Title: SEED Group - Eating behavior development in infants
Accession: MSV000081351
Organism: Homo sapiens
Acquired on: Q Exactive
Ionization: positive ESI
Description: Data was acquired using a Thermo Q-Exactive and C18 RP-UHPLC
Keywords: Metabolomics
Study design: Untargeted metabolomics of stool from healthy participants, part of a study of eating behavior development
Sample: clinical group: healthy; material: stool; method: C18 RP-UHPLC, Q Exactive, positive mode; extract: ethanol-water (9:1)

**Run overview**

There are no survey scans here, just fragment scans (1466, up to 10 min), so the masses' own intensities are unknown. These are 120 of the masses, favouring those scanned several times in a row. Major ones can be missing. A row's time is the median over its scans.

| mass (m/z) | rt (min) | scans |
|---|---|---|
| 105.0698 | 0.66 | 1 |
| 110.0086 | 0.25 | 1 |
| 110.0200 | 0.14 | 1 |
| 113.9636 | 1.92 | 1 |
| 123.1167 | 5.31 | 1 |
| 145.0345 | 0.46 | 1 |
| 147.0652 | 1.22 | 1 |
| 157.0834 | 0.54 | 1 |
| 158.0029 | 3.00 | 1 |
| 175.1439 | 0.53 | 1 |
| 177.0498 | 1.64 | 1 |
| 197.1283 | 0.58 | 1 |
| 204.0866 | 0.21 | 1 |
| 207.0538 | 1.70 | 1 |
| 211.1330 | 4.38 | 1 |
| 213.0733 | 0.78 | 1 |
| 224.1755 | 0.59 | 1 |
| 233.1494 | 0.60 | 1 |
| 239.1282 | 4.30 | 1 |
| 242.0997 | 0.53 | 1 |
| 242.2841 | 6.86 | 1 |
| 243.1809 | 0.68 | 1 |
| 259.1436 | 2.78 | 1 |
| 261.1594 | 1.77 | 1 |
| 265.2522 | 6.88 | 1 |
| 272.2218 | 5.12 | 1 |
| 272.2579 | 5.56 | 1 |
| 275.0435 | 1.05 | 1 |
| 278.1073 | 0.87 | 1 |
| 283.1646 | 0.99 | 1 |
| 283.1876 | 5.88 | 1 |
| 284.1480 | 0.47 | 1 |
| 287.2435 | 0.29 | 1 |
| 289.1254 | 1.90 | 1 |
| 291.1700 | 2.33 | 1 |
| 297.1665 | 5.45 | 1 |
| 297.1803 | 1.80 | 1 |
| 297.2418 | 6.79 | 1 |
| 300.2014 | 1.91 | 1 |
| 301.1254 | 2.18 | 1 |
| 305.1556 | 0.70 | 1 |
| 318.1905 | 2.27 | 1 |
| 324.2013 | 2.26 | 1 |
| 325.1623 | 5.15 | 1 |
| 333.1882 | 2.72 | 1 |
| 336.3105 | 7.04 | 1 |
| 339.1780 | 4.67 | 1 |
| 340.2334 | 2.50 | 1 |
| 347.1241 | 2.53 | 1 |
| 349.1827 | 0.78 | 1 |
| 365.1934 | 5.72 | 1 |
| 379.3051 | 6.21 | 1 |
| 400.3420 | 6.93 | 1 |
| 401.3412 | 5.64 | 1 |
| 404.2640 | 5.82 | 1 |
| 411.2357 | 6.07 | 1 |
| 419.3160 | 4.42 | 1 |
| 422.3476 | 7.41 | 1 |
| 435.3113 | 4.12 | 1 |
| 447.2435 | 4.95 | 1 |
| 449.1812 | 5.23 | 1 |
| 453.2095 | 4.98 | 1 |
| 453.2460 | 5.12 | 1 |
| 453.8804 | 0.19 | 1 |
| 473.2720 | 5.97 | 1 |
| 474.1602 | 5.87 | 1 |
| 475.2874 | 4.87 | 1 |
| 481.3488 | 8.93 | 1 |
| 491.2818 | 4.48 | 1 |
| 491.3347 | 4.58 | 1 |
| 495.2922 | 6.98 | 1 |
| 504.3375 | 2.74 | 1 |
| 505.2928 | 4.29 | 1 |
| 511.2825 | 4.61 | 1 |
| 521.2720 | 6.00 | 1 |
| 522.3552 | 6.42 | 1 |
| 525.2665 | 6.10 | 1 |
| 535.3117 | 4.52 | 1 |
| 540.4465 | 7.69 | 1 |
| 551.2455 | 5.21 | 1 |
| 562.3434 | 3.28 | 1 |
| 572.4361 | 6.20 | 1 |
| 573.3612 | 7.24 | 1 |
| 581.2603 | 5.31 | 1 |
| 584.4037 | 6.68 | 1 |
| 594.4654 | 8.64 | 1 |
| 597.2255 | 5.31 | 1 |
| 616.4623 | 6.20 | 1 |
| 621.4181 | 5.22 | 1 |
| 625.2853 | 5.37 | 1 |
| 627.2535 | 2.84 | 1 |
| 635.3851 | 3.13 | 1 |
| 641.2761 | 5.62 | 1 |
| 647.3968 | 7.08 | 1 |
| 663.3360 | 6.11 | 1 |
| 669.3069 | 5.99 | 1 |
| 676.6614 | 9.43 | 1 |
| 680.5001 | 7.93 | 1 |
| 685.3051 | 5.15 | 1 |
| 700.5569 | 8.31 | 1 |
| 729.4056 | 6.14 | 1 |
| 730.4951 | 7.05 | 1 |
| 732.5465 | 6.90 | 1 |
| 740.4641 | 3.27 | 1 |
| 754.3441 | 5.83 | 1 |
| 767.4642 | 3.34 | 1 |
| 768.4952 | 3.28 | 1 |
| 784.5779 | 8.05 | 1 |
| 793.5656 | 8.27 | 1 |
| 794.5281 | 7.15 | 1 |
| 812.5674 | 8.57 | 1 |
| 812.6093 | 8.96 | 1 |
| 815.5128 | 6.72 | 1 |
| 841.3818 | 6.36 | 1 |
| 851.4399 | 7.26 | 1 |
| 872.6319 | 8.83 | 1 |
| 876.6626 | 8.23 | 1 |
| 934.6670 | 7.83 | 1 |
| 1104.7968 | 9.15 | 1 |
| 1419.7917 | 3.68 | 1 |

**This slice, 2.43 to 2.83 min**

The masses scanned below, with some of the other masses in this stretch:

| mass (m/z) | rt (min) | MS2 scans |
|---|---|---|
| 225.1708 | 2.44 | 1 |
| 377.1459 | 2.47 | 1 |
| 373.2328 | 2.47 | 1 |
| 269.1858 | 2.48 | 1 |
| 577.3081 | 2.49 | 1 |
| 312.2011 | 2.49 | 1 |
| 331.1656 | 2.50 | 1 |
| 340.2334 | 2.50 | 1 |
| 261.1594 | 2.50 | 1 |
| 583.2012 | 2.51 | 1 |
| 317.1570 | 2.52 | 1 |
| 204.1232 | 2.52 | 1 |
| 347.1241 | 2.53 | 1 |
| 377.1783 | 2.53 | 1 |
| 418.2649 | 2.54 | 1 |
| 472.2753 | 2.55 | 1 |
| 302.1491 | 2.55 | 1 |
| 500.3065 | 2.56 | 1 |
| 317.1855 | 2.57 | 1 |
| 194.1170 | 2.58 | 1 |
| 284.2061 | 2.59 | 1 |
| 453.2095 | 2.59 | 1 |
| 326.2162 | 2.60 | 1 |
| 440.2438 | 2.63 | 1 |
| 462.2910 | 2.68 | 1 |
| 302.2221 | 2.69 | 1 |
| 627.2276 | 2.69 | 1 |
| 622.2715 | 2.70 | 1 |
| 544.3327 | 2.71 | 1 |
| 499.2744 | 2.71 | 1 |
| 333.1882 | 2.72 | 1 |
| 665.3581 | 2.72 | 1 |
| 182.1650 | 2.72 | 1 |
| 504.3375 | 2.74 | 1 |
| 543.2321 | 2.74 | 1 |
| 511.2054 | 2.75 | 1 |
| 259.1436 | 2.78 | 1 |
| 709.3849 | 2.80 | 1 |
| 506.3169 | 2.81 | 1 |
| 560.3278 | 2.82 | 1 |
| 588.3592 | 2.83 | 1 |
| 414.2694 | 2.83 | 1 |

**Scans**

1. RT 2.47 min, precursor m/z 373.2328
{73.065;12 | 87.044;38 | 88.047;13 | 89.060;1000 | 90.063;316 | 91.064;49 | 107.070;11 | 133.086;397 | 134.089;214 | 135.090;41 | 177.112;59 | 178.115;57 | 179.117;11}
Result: Fragments with one fitting formula: 89.060 C4H9O2+.

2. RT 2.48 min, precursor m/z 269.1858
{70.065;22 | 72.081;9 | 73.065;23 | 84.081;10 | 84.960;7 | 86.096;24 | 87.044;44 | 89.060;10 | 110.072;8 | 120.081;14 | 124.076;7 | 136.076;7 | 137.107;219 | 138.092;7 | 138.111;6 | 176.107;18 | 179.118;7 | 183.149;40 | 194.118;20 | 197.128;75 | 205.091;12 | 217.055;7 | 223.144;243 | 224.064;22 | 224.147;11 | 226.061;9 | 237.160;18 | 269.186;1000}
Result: Best ion formula, uncertain: C14H25N2O3+. (p = 0.65).
Peak formulas, by exact mass: 269.186 = C14H25N2O3+ precursor; 237.160 = C13H21N2O2+ (loss of CH4O); 223.144 = C12H19N2O2+ (loss of C2H6O); 197.128 = C10H17N2O2+ (loss of C4H8O); 194.118 = C11H16NO2+ (loss of C3H9NO); 183.149 = C10H19N2O+ (loss of C4H6O2); 176.107 = C11H14NO+; 137.107 = C8H13N2+; 120.081 = C8H10N+; 87.044 = C4H7O2+; 86.096 = C5H12N+; 84.081 = C5H10N+; 73.065 = C4H9O+; 70.065 = C4H8N+

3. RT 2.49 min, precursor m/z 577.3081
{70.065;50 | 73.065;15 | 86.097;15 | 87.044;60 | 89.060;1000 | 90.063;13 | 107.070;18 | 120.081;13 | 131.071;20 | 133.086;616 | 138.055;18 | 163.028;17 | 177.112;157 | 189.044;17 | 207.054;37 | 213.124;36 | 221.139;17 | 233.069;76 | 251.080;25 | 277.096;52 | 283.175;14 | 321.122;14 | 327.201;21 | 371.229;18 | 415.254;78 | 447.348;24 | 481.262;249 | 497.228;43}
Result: Likely formula C24H48O15 ([M+H]+, ion C24H49O15+). (p = 0.89). Class: Organooxygen compounds.
Chance of each structure for C24H48O15 [M+H]+: 22% OCCOCCOCCOCCOCCOCCOCCOCCOCCOC1OC(CO)C(O)C(O)C1O (in silico); 78% none of these
Peak formulas, by exact mass: 415.254 = C18H39O10+; 177.112 = C8H17O4+; 89.060 = C4H9O2+; 87.044 = C4H7O2+

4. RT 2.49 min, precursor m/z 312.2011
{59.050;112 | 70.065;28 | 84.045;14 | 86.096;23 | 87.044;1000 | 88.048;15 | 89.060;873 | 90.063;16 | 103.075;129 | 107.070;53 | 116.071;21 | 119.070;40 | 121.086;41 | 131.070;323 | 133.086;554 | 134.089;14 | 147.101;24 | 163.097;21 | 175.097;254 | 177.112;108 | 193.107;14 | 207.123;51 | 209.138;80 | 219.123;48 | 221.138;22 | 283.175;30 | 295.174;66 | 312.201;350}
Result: Likely formula C13H26O7 ([M+NH4]+, ion C13H30NO7+). (p = 0.80).
Chance of each structure for C13H26O7 [M+NH4]+: 29% COCCOCCOCCOCCOCCC(=O)OC; 4% OCCOCCOCCOCCOCCOCC1CO1; 4% COCCOCCOCCOCCOCCOCC=O; 63% none of these
Peak formulas, by exact mass: 312.201 = C13H30NO7+ precursor; 295.174 = C13H27O7+ (loss of NH3); 219.123 = C10H19O5+; 209.138 = C9H21O5+; 207.123 = C9H19O5+; 177.112 = C8H17O4+; 131.070 = C6H11O3+; 121.086 = C5H13O3+; 119.070 = C5H11O3+; 107.070 = C4H11O3+; 103.075 = C5H11O2+; 89.060 = C4H9O2+; 87.044 = C4H7O2+; 59.050 = C3H7O+

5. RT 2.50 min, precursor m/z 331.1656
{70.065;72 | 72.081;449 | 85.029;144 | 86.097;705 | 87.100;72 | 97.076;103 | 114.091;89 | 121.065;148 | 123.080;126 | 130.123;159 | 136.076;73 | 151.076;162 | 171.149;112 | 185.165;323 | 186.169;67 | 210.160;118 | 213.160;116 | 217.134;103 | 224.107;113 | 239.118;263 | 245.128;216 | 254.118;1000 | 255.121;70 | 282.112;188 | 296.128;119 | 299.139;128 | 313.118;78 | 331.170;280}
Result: Best ion formula, uncertain: C18H23N2O4+. This scan alone may not settle the call. (p = 0.89).
Peak formulas, by exact mass: 299.139 = C17H19N2O3+ (loss of CH4O); 296.128 = C18H18NO3+ (loss of H2O + NH3); 282.112 = C17H16NO3+; 254.118 = C16H16NO2+ (loss of C2H7NO2); 245.128 = C14H17N2O2+ (loss of C4H6O2); 239.118 = C15H15N2O+ (loss of C3H8O3); 224.107 = C15H14NO+; 217.134 = C13H17N2O+; 151.076 = C9H11O2+; 136.076 = C8H10NO+; 130.123 = C7H16NO+; 123.080 = C8H11O+; 121.065 = C8H9O+; 114.091 = C6H12NO+; 97.076 = C5H9N2+; 86.097 = C5H12N+; 85.029 = C4H5O2+; 72.081 = C4H10N+; 70.065 = C4H8N+

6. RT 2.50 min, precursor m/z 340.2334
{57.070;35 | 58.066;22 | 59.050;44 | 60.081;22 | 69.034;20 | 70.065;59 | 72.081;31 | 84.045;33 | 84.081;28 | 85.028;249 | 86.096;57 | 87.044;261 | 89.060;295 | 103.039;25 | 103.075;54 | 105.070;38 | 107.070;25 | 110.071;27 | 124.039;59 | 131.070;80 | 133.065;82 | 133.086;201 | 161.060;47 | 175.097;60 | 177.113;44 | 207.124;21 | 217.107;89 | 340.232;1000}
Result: Best ion formula, uncertain: C15H34NO7+. Another ion of the same compound would help confirm this. (p = 0.84).
Peak formulas, by exact mass: 340.232 = C15H34NO7+ precursor; 207.124 = C9H19O5+; 177.113 = C8H17O4+; 175.097 = C8H15O4+; 161.060 = C10H9O2+; 133.065 = C9H9O+; 131.070 = C6H11O3+; 124.039 = C6H6NO2+; 107.070 = C4H11O3+; 105.070 = C8H9+; 103.075 = C5H11O2+; 103.039 = C4H7O3+; 89.060 = C4H9O2+; 87.044 = C4H7O2+; 86.096 = C5H12N+; 85.028 = C4H5O2+; 84.081 = C5H10N+; 84.045 = C4H6NO+; 72.081 = C4H10N+; 70.065 = C4H8N+; 69.034 = C4H5O+; 60.081 = C3H10N+; 59.050 = C3H7O+; 58.066 = C3H8N+; 57.070 = C4H9+

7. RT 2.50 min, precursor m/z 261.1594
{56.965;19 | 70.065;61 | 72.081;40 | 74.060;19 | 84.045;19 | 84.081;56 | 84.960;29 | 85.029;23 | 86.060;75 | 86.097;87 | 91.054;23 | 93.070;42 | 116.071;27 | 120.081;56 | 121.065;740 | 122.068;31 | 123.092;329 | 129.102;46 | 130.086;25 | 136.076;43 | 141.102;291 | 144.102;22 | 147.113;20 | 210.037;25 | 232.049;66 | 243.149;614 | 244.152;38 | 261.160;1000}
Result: The ion is C15H21N2O2+. (p = 0.99).
Peak formulas, by exact mass: 261.160 = C15H21N2O2+ precursor; 243.149 = C15H19N2O+ (loss of H2O); 141.102 = C7H13N2O+; 136.076 = C8H10NO+; 129.102 = C6H13N2O+; 123.092 = C7H11N2+; 121.065 = C8H9O+; 120.081 = C8H10N+; 93.070 = C7H9+; 86.097 = C5H12N+; 86.060 = C4H8NO+; 84.081 = C5H10N+; 72.081 = C4H10N+; 70.065 = C4H8N+

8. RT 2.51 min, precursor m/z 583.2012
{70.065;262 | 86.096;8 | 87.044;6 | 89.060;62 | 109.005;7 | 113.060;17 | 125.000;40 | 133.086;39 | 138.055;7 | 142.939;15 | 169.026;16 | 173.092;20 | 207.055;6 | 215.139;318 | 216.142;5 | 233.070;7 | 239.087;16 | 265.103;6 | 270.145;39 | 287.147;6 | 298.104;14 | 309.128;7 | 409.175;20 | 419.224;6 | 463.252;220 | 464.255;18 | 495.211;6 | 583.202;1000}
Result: Best ion formula, uncertain: C23H36KN4O11+. Another ion of the same compound would help confirm this. (p = 0.51).
Peak formulas, by exact mass: 583.202 = C23H36KN4O11+ precursor; 409.175 = C18H30KN2O6+; 298.104 = C12H16N3O6+; 270.145 = C12H20N3O4+; 239.087 = C7H15N2O7+; 215.139 = C10H19N2O3+; 173.092 = C7H13N2O3+; 169.026 = C6H10KO3+; 125.000 = C4H6KO2+; 113.060 = C6H9O2+; 89.060 = C4H9O2+; 70.065 = C4H8N+

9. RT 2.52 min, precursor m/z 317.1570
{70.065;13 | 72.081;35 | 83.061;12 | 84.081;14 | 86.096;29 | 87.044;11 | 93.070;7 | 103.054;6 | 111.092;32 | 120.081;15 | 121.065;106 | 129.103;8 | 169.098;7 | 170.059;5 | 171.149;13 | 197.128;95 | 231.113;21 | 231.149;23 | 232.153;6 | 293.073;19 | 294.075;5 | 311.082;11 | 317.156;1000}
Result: Elutes with scan 4, and together they fit one molecule, C13H26O7, as [M+NH4]+ there and [M+Na]+ here. Without that clue: Fragments with one fitting formula: 171.149 C9H19N2O+, 169.098 C8H13N2O2+, 129.103 C6H13N2O+, 121.065 C8H9O+, 120.081 C8H10N+, 111.092 C6H11N2+, 103.054 C8H7+, 93.070 C7H9+, 87.044 C4H7O2+, 86.096 C5H12N+, 84.081 C5H10N+, 83.061 C4H7N2+, 72.081 C4H10N+, 70.065 C4H8N+.

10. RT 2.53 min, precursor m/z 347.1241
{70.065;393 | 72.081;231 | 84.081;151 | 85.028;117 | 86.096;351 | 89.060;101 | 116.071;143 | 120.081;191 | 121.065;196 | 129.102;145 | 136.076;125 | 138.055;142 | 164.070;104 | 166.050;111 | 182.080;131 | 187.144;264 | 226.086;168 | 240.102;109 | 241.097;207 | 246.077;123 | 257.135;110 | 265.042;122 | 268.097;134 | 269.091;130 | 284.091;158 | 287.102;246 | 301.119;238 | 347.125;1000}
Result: Best ion formula, uncertain: C17H19N2O6+. (p = 0.88).
Peak formulas, by exact mass: 347.125 = C17H19N2O6+ precursor; 301.119 = C16H17N2O4+ (loss of CH2O2); 287.102 = C15H15N2O4+ (loss of C2H4O2); 284.091 = C16H14NO4+ (loss of CH5NO2); 269.091 = C15H13N2O3+ (loss of C2H6O3); 268.097 = C16H14NO3+ (loss of CH5NO3); 246.077 = C13H12NO4+; 241.097 = C14H13N2O2+; 240.102 = C15H14NO2+; 226.086 = C14H12NO2+; 166.050 = C8H8NO3+; 164.070 = C9H10NO2+; 138.055 = C7H8NO2+; 136.076 = C8H10NO+; 129.102 = C6H13N2O+; 121.065 = C8H9O+; 120.081 = C8H10N+; 116.071 = C5H10NO2+; 89.060 = C4H9O2+; 86.096 = C5H12N+; 85.028 = C4H5O2+; 84.081 = C5H10N+; 72.081 = C4H10N+; 70.065 = C4H8N+

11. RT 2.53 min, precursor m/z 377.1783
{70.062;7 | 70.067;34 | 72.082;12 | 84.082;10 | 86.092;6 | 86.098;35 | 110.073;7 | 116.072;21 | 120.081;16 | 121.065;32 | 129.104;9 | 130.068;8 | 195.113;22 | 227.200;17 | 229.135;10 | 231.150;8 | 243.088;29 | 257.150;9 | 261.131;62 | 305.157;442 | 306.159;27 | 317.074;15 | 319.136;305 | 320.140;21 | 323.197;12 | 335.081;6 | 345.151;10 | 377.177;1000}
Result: Likely formula C15H30O9 ([M+Na]+, ion C15H30NaO9+). (p = 0.95).
Chance of each structure for C15H30O9 [M+Na]+: 13% O=C(O)CCOCCOCCOCCOCCOCCOCCO; 87% none of these
Peak formulas, by exact mass: 377.177 = C15H30NaO9+ precursor; 319.136 = C12H24NaO8+ (loss of C3H6O); 305.157 = C12H26NaO7+ (loss of C3H4O2); 261.131 = C10H22NaO6+; 121.065 = C8H9O+

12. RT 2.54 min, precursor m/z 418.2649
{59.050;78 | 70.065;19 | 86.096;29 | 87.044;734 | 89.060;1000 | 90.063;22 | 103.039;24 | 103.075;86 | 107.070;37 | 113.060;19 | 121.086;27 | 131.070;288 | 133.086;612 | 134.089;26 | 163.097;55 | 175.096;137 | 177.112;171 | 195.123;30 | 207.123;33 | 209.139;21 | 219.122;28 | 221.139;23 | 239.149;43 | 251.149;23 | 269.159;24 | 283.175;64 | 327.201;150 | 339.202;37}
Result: Likely formula C17H36O10 ([M+NH4]+, ion C17H40NO10+). (p = 0.81).
Peak formulas, by exact mass: 327.201 = C14H31O8+ (loss of C3H9NO2); 283.175 = C12H27O7+; 239.149 = C10H23O6+; 177.112 = C8H17O4+; 175.096 = C8H15O4+; 163.097 = C7H15O4+; 131.070 = C6H11O3+; 103.075 = C5H11O2+; 89.060 = C4H9O2+; 87.044 = C4H7O2+; 59.050 = C3H7O+

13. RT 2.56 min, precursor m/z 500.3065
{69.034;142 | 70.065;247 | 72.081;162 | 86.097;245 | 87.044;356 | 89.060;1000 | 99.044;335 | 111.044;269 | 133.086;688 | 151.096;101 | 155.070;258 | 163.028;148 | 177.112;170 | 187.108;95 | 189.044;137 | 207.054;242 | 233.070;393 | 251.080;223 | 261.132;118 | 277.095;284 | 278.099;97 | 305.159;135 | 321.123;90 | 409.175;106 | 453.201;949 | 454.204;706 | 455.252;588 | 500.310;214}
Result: Best ion formula, uncertain: C23H42N5O7+. This scan alone may not settle the call. (p = 0.59).
Peak formulas, by exact mass: 500.310 = C23H42N5O7+ precursor; 455.252 = C21H35N4O7+ (loss of C2H7N); 305.159 = C14H25O7+; 261.132 = C12H21O6+; 251.080 = C13H9N5O+•; 233.070 = C13H7N5+•; 187.108 = C8H15N2O3+; 177.112 = C8H17O4+; 155.070 = C8H11O3+; 151.096 = C6H15O4+; 111.044 = C6H7O2+; 99.044 = C5H7O2+; 89.060 = C4H9O2+; 87.044 = C4H7O2+; 86.097 = C5H12N+; 72.081 = C4H10N+; 70.065 = C4H8N+; 69.034 = C4H5O+

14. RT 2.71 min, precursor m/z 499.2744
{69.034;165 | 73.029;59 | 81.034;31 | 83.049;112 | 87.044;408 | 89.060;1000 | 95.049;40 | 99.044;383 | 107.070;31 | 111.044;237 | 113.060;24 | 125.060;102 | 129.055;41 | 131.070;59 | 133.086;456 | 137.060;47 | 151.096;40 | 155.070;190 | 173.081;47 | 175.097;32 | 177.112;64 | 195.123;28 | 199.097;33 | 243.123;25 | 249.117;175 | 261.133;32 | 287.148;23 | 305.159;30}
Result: Likely formula C22H42O12 ([M+H]+, ion C22H43O12+). (p = 0.93).
Chance of each structure for C22H42O12 [M+H]+: 43% OCCOCCOCCOCCOC1COC2C(OCCOCCOCCOCCO)COC12; 11% O=C(CCCCC(=O)OCCOCCOCCOCCO)OCCOCCOCCOCCO; 46% none of these
Peak formulas, by exact mass: 177.112 = C8H17O4+; 173.081 = C8H13O4+; 155.070 = C8H11O3+; 137.060 = C8H9O2+; 131.070 = C6H11O3+; 129.055 = C6H9O3+; 125.060 = C7H9O2+; 111.044 = C6H7O2+; 99.044 = C5H7O2+; 89.060 = C4H9O2+; 87.044 = C4H7O2+; 83.049 = C5H7O+; 73.029 = C3H5O2+; 69.034 = C4H5O+

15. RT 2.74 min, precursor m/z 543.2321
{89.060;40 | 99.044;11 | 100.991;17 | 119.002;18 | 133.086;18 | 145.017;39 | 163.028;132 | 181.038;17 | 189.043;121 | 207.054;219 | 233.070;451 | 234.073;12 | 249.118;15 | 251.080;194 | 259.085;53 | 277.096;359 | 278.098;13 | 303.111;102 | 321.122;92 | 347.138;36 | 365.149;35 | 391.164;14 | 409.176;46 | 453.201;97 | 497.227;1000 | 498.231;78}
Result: Best ion formula, uncertain: C26H36N2NaO9+. Another ion of the same compound would help confirm this. (p = 0.65).
Peak formulas, by exact mass: 497.227 = C25H34N2NaO7+ (loss of CH2O2); 409.176 = C23H25N2O5+; 321.122 = C17H18N2NaO3+; 303.111 = C17H16N2NaO2+; 277.096 = C15H14N2NaO2+; 259.085 = C15H12N2NaO+; 251.080 = C13H12N2NaO2+

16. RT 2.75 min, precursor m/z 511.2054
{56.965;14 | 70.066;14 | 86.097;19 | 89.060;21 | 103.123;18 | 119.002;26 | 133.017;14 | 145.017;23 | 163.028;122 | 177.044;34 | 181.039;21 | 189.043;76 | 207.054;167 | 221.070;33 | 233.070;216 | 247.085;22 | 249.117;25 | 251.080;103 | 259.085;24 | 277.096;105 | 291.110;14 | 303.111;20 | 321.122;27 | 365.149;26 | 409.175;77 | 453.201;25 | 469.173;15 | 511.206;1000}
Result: Precursor loses C6H10O4 to 365.149. Fragments with one fitting formula: 103.123 C5H15N2+, 89.060 C4H9O2+, 86.097 C5H12N+, 70.066 C4H8N+.

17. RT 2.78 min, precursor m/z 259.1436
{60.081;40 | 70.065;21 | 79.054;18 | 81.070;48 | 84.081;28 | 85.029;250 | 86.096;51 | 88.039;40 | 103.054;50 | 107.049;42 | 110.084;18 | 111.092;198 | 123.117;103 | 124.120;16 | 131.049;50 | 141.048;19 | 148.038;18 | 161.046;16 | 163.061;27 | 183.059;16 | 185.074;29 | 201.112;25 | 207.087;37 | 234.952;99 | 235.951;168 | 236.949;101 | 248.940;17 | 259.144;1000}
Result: Best ion formula, uncertain: C15H19N2O2+. (p = 0.52).
Peak formulas, by exact mass: 259.144 = C15H19N2O2+ precursor; 131.049 = C9H7O+; 123.117 = C9H15+; 111.092 = C6H11N2+; 107.049 = C7H7O+; 103.054 = C8H7+; 88.039 = C3H6NO2+; 86.096 = C5H12N+; 85.029 = C4H5O2+; 84.081 = C5H10N+; 81.070 = C6H9+; 79.054 = C6H7+; 70.065 = C4H8N+; 60.081 = C3H10N+

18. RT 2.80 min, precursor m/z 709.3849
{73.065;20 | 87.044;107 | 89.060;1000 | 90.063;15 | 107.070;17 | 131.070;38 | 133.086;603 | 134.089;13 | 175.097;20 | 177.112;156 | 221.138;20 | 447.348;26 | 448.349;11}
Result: The ion is C30H61O18+. (p = 0.93). Class: Organooxygen compounds.
Peak formulas, by exact mass: 177.112 = C8H17O4+; 89.060 = C4H9O2+; 87.044 = C4H7O2+

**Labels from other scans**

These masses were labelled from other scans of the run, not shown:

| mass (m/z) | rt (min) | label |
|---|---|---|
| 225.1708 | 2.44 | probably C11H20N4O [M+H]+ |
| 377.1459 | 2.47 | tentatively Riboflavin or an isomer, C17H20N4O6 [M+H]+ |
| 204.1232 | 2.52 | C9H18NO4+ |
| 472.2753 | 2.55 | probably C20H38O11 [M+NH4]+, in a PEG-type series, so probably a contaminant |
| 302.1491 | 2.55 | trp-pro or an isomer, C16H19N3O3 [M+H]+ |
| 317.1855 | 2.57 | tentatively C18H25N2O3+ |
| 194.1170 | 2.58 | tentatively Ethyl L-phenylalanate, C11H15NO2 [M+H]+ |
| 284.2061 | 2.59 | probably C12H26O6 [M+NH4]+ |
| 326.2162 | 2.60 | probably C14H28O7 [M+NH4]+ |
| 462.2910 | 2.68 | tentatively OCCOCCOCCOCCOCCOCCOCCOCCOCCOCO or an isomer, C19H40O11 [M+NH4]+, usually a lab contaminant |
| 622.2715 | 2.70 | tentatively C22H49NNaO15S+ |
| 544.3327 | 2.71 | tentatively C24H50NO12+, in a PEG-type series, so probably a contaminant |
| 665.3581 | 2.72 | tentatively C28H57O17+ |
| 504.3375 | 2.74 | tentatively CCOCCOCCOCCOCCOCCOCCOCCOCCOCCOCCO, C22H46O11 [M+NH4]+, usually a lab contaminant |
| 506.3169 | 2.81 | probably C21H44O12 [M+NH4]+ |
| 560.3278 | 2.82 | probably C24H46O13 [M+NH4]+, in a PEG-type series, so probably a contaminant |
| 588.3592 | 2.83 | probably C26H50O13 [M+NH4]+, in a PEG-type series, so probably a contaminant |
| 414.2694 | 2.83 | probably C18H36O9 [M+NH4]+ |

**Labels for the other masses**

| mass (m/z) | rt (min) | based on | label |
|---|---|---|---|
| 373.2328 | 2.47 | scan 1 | no label |
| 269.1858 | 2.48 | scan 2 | tentatively C14H25N2O3+ |
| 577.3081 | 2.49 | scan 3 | probably C24H48O15 [M+H]+ |
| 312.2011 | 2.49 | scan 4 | probably C13H26O7 [M+NH4]+ |
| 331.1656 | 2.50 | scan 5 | tentatively C18H23N2O4+ |
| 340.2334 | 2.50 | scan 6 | tentatively C15H34NO7+ |
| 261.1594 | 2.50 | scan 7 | C15H21N2O2+ |
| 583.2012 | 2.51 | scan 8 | tentatively C23H36KN4O11+ |
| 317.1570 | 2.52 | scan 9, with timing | probably [M+Na]+ of the molecule that gives 312.2011 (C13H26O7) |
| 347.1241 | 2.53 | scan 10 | tentatively C17H19N2O6+ |
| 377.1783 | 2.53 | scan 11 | probably C15H30O9 [M+Na]+ |
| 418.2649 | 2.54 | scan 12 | probably C17H36O10 [M+NH4]+ |
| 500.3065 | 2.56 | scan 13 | tentatively C23H42N5O7+ |
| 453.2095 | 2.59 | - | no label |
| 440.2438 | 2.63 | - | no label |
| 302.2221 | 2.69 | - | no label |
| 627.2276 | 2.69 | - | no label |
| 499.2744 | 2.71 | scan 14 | probably C22H42O12 [M+H]+, in a PEG-type series, so probably a contaminant |
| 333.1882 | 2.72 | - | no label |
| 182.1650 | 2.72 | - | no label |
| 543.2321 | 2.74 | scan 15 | tentatively C26H36N2NaO9+ |
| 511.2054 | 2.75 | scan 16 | no label |
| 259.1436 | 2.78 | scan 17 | tentatively C15H19N2O2+ |
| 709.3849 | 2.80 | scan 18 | C30H61O18+ |

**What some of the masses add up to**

- At 2.49 min, 2 masses probably come from one molecule, C13H26O7: 312.2011 [M+NH4]+ and 317.1570 [M+Na]+.